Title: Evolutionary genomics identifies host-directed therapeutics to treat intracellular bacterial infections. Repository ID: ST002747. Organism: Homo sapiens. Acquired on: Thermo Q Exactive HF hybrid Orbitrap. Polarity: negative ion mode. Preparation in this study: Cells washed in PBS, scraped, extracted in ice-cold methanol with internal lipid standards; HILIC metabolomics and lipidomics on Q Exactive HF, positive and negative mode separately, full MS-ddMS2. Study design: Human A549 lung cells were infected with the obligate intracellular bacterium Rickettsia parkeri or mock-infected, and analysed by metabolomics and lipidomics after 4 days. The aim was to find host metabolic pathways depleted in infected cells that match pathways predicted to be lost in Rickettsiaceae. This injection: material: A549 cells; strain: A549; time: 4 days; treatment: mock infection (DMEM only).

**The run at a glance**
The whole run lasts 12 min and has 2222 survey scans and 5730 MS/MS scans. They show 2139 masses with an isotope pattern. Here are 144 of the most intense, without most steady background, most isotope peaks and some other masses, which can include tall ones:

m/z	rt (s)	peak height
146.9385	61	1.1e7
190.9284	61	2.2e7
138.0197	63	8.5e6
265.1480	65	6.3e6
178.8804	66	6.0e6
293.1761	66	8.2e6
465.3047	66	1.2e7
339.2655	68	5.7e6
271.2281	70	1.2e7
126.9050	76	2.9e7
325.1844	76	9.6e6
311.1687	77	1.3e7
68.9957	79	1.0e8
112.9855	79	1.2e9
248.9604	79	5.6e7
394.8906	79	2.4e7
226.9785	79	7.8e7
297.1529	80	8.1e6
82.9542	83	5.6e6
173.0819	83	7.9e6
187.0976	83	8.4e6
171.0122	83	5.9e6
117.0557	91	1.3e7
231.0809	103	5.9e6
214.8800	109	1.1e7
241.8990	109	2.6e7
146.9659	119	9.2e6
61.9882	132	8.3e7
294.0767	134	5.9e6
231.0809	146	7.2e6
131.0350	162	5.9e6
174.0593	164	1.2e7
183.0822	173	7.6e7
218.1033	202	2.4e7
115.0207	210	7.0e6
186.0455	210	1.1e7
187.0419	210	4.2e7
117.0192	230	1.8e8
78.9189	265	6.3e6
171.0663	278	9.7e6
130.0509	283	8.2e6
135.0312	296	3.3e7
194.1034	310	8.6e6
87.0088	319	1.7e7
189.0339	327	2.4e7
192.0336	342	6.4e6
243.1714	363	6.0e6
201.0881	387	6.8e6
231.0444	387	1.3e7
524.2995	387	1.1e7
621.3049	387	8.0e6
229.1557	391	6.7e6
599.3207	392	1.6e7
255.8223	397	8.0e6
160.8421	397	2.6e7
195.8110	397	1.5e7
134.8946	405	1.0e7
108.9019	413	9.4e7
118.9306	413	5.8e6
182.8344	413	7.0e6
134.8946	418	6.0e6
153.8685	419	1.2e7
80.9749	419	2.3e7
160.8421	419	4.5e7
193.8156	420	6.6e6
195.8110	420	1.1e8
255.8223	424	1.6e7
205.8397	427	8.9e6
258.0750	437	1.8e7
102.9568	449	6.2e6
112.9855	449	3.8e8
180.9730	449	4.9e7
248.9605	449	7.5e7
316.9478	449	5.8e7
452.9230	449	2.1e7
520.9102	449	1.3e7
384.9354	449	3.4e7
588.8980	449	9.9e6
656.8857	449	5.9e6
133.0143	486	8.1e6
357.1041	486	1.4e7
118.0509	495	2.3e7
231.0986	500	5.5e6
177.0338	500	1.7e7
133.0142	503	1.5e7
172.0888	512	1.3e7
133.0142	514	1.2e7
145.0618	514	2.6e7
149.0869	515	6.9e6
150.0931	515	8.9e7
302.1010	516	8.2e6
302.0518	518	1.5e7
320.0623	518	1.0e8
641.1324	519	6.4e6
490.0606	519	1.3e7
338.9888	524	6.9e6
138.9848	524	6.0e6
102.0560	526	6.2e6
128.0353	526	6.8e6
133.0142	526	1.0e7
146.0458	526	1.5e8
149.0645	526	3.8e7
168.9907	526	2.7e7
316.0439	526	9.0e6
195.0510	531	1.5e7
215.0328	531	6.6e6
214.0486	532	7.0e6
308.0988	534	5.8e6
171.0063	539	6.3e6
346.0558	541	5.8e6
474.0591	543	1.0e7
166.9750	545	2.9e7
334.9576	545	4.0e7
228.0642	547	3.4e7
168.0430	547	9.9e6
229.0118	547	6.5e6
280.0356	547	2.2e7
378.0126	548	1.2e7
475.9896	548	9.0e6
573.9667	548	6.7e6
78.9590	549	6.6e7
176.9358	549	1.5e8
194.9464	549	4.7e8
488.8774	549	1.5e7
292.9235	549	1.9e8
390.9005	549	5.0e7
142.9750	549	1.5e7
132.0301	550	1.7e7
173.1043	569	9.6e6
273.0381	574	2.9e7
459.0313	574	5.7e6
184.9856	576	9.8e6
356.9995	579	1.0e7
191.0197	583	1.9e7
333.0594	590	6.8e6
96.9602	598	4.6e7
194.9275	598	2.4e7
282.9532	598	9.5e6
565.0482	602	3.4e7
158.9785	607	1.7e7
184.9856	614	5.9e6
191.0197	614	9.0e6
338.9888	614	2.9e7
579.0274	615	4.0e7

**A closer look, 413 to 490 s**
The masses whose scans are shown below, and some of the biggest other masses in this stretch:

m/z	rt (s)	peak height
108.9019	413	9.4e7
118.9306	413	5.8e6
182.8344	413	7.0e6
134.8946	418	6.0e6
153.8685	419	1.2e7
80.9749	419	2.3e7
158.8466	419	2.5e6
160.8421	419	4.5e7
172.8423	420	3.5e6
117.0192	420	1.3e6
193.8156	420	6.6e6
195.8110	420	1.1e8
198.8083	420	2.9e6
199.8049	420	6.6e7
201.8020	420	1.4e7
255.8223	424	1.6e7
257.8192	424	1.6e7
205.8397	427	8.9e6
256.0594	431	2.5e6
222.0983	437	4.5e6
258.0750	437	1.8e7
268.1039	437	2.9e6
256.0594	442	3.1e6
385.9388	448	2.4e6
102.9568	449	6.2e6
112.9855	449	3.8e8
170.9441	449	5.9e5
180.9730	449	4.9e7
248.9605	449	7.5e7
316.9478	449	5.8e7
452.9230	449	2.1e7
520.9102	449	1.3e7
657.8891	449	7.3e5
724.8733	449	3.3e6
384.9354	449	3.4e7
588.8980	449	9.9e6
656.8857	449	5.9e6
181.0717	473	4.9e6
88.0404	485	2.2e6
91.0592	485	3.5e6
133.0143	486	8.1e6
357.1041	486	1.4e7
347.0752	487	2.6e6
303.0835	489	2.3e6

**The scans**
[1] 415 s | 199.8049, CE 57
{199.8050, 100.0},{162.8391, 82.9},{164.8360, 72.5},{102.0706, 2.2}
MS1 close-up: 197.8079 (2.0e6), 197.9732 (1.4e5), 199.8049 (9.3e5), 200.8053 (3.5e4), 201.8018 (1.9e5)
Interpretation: Reads as inorganic or metal-containing ion. This scan alone may not settle the call.

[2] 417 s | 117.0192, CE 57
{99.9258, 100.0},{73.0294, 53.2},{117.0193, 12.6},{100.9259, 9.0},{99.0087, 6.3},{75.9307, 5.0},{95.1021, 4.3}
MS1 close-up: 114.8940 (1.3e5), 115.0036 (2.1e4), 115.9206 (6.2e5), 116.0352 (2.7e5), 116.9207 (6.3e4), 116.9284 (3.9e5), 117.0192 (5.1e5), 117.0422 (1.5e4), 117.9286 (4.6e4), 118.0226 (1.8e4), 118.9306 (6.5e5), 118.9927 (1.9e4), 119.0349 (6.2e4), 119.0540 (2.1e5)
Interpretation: Likely Succinic acid, O=C(O)CCC(=O)O (C4H6O4, [M-H]-).

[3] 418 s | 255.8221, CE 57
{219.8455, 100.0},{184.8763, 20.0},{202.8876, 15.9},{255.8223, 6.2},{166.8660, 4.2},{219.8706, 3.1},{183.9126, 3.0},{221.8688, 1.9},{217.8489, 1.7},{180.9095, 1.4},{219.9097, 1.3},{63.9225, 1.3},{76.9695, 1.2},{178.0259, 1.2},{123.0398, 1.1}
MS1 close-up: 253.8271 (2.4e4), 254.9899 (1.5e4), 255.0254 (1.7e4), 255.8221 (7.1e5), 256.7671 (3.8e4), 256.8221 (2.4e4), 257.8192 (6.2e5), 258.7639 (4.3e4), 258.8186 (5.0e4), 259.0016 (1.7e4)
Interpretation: Reads as inorganic or metal-containing ion.

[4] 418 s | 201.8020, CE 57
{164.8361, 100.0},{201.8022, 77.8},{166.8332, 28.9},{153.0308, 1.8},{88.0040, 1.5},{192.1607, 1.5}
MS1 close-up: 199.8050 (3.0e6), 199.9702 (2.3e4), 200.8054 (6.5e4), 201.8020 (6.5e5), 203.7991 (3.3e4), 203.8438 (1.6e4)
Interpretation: Reads as inorganic or metal-containing ion.

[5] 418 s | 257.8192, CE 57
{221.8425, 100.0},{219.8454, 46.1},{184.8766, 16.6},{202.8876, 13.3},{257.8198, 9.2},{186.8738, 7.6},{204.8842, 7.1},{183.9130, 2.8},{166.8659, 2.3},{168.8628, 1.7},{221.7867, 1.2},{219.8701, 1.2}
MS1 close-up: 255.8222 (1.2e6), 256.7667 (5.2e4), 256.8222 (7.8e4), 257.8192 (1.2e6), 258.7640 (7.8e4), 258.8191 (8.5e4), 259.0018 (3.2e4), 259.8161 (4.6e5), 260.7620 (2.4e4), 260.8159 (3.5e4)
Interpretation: Reads as inorganic or metal-containing ion.

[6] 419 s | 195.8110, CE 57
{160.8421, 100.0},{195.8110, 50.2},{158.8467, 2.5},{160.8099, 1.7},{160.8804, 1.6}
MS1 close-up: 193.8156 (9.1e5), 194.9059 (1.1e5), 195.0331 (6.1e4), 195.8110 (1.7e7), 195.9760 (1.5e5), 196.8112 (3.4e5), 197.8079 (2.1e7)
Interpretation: Reads as inorganic or metal-containing ion.

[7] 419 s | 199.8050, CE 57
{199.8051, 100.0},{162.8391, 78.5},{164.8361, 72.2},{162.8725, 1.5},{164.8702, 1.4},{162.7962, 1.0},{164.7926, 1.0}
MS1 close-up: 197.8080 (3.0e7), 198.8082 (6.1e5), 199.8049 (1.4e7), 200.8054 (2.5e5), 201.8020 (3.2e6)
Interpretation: Reads as inorganic or metal-containing ion. This scan alone may not settle the call.

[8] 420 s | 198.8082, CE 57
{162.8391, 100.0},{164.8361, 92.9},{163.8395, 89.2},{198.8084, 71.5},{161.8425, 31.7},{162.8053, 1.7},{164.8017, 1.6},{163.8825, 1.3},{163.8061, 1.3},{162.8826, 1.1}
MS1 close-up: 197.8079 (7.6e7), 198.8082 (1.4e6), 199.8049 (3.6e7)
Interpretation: Reads as inorganic or metal-containing ion.

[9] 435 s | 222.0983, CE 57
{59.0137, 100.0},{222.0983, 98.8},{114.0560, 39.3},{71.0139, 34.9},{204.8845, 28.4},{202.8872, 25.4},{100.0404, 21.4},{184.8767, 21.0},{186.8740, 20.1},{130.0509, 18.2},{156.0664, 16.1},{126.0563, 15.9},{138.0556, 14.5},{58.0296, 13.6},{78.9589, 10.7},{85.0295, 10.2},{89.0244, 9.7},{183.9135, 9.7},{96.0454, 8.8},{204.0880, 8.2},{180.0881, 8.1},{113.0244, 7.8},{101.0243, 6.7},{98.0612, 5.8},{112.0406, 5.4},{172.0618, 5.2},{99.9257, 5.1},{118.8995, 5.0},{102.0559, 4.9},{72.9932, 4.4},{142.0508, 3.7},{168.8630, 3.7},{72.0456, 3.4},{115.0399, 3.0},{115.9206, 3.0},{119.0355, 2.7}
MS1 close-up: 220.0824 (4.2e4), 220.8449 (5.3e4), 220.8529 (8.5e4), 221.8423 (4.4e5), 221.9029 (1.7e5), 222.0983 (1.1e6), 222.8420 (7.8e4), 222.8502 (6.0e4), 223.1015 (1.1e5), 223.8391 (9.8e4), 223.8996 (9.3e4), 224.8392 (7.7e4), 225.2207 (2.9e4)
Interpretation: Composition C8H16NO6-; not identified further. Likely class: Organooxygen compounds.
Peak assignments:
58.0296: C2H4NO-
59.0137: C2H3O2-
71.0139: C3H3O2-
72.9932: C2HO3-
85.0295: C4H5O2-
89.0244: C3H5O3-
96.0454: C5H6NO-
98.0612: C5H8NO-
100.0404: C4H6NO2-
101.0243: C4H5O3-
102.0559: C4H8NO2-
112.0406: C5H6NO2-
113.0244: C5H5O3-
114.0560: C5H8NO2-
126.0563: C6H8NO2-
130.0509: C5H8NO3- (loss of C3H8O3)
138.0556: C7H8NO2-
156.0664: C7H10NO3-
172.0618: C7H10NO4-
180.0881: C6H14NO5- (loss of C2H2O)
204.0880: C8H14NO5- (loss of H2O)
222.0983: C8H16NO6- (precursor)

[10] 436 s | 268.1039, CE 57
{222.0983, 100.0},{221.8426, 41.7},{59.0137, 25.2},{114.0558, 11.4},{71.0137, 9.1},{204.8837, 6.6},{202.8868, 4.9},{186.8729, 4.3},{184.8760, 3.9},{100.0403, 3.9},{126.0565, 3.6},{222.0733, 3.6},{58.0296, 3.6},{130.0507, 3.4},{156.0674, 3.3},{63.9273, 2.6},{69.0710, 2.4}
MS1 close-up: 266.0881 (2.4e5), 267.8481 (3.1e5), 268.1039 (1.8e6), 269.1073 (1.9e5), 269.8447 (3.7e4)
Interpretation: Elutes with scan 9, and the two masses fit one molecule, C8H17NO6, as [M-H]- there and [M+HCOO]- here. That would make the ion C9H18NO8-.
Peak assignments:
59.0137: C2H3O2-
71.0137: C3H3O2-
114.0558: C5H8NO2-
222.0983: C8H16NO6- (loss of CH2O2)

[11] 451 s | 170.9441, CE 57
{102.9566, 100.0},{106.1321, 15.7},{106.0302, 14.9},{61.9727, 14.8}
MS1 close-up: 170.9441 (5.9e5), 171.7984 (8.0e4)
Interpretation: Reads as inorganic or metal-containing ion.

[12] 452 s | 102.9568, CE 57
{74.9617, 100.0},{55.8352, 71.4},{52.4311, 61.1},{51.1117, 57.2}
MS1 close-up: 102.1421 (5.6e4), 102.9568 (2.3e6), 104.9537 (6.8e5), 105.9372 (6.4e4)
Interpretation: Reads as inorganic or metal-containing ion. This scan alone may not settle the call.

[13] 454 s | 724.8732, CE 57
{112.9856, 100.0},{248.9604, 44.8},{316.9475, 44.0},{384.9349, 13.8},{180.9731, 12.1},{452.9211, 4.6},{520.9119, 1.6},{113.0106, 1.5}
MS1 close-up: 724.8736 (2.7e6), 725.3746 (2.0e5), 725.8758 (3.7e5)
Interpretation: Reads as salt cluster ion (C11H7O18F6Na8-).

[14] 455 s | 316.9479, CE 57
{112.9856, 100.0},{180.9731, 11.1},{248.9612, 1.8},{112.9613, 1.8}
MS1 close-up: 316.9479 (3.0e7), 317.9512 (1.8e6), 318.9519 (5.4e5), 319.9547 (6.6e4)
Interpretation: Reads as salt cluster ion (C5HO6F6Na2-).

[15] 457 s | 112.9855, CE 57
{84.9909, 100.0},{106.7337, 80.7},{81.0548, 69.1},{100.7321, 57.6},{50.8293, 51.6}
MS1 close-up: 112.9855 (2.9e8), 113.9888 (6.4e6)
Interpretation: Composition C2F3O2-; not identified further. This scan alone may not settle the call. Much of the strong signal is not assigned to this ion.

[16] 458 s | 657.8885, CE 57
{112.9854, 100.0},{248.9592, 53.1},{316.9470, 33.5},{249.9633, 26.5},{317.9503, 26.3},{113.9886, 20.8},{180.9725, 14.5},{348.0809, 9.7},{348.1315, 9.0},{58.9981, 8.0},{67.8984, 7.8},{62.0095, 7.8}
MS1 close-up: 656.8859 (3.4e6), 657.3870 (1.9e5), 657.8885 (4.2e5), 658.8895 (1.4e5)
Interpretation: Reads as inorganic or metal-containing ion.

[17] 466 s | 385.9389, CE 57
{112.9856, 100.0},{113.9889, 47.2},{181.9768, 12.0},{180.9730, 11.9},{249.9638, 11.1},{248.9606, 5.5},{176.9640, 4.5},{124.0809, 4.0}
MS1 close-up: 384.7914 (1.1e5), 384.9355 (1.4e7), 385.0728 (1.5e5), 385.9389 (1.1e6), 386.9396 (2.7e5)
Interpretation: Reads as inorganic or metal-containing ion.

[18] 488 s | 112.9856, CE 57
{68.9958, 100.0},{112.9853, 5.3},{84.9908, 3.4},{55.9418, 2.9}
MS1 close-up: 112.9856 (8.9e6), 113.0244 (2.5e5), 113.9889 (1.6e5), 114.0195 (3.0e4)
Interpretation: C2F3O2-; most likely C2HF3O2 as [M-H]-. No structure assigned. Likely class: Carboxylic acids and derivatives.
Possible structures for C2HF3O2 [M-H]- (probability):
Trifluoroacetic acid, O=C(O)C(F)(F)F (0.47)
2,2-difluoro-2-hydroxyacetyl fluoride, O=C(F)C(O)(F)F (0.13)
fluoro 2,2-difluoroacetate, O=C(OF)C(F)F (0.03)
other (0.37)
Peak assignments:
68.9958: CF3- (loss of CO2)
112.9853: C2F3O2- (precursor)

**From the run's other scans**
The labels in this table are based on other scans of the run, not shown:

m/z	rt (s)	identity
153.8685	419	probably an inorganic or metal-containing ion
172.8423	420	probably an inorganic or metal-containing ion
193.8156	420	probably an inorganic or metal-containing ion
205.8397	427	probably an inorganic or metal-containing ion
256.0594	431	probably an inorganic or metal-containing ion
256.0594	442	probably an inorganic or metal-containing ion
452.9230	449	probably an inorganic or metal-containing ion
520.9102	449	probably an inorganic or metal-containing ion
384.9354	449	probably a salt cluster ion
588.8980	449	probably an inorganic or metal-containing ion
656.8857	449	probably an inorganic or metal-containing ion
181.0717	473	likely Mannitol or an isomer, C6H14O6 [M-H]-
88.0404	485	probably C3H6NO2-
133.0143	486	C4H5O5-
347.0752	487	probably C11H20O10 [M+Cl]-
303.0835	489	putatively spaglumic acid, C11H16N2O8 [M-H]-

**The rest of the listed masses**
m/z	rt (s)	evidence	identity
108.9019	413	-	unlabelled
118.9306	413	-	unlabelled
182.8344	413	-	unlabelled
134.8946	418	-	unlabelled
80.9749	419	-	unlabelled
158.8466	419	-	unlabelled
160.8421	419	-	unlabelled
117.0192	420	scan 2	likely Succinic acid, C4H6O4 [M-H]-
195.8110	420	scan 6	probably an inorganic or metal-containing ion
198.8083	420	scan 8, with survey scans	probably an isotope peak of 195.8110
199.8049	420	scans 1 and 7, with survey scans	probably an isotope peak of 197.8079
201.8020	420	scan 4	probably an inorganic or metal-containing ion
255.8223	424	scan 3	probably an inorganic or metal-containing ion
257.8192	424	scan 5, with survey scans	probably an isotope peak of 255.8223
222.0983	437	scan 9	C8H16NO6-, which with 268.1039 and 258.0750 fits [M-H]- of C8H17NO6
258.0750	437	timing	probably [M+Cl]- of the molecule that gives 222.0983 (C8H17NO6)
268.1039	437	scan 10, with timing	probably [M+HCOO]- of the molecule that gives 222.0983 (C8H17NO6)
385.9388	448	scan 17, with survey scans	probably an isotope peak of 384.9354
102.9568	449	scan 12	probably an inorganic or metal-containing ion
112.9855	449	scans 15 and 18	probably C2HF3O2 [M-H]-
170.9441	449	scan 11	probably an inorganic or metal-containing ion
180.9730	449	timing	probably [M-H+HCOONa]- of the molecule that gives 112.9855 (C2HF3O2)
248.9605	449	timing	probably [2M+Na-2H]- of the molecule that gives 112.9855 (C2HF3O2)
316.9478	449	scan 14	probably a salt cluster ion
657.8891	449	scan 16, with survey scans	probably an isotope peak of 656.8857
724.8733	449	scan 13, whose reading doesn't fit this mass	unlabelled
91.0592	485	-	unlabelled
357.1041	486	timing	probably [M+HCOO]- of the molecule that gives 347.0752 (C11H20O10)

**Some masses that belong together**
- At 437 s, 3 masses probably come from one molecule, C8H17NO6: 222.0983 [M-H]-, 268.1039 [M+HCOO]- and 258.0750 [M+Cl]-.
- At 449 s, 3 masses probably come from one molecule, C2HF3O2: 112.9855 [M-H]-, 180.9730 [M-H+HCOONa]- and 248.9605 [2M+Na-2H]-.
- At 487 s, 2 masses probably come from one molecule, C11H20O10: 347.0752 [M+Cl]- and 357.1041 [M+HCOO]-.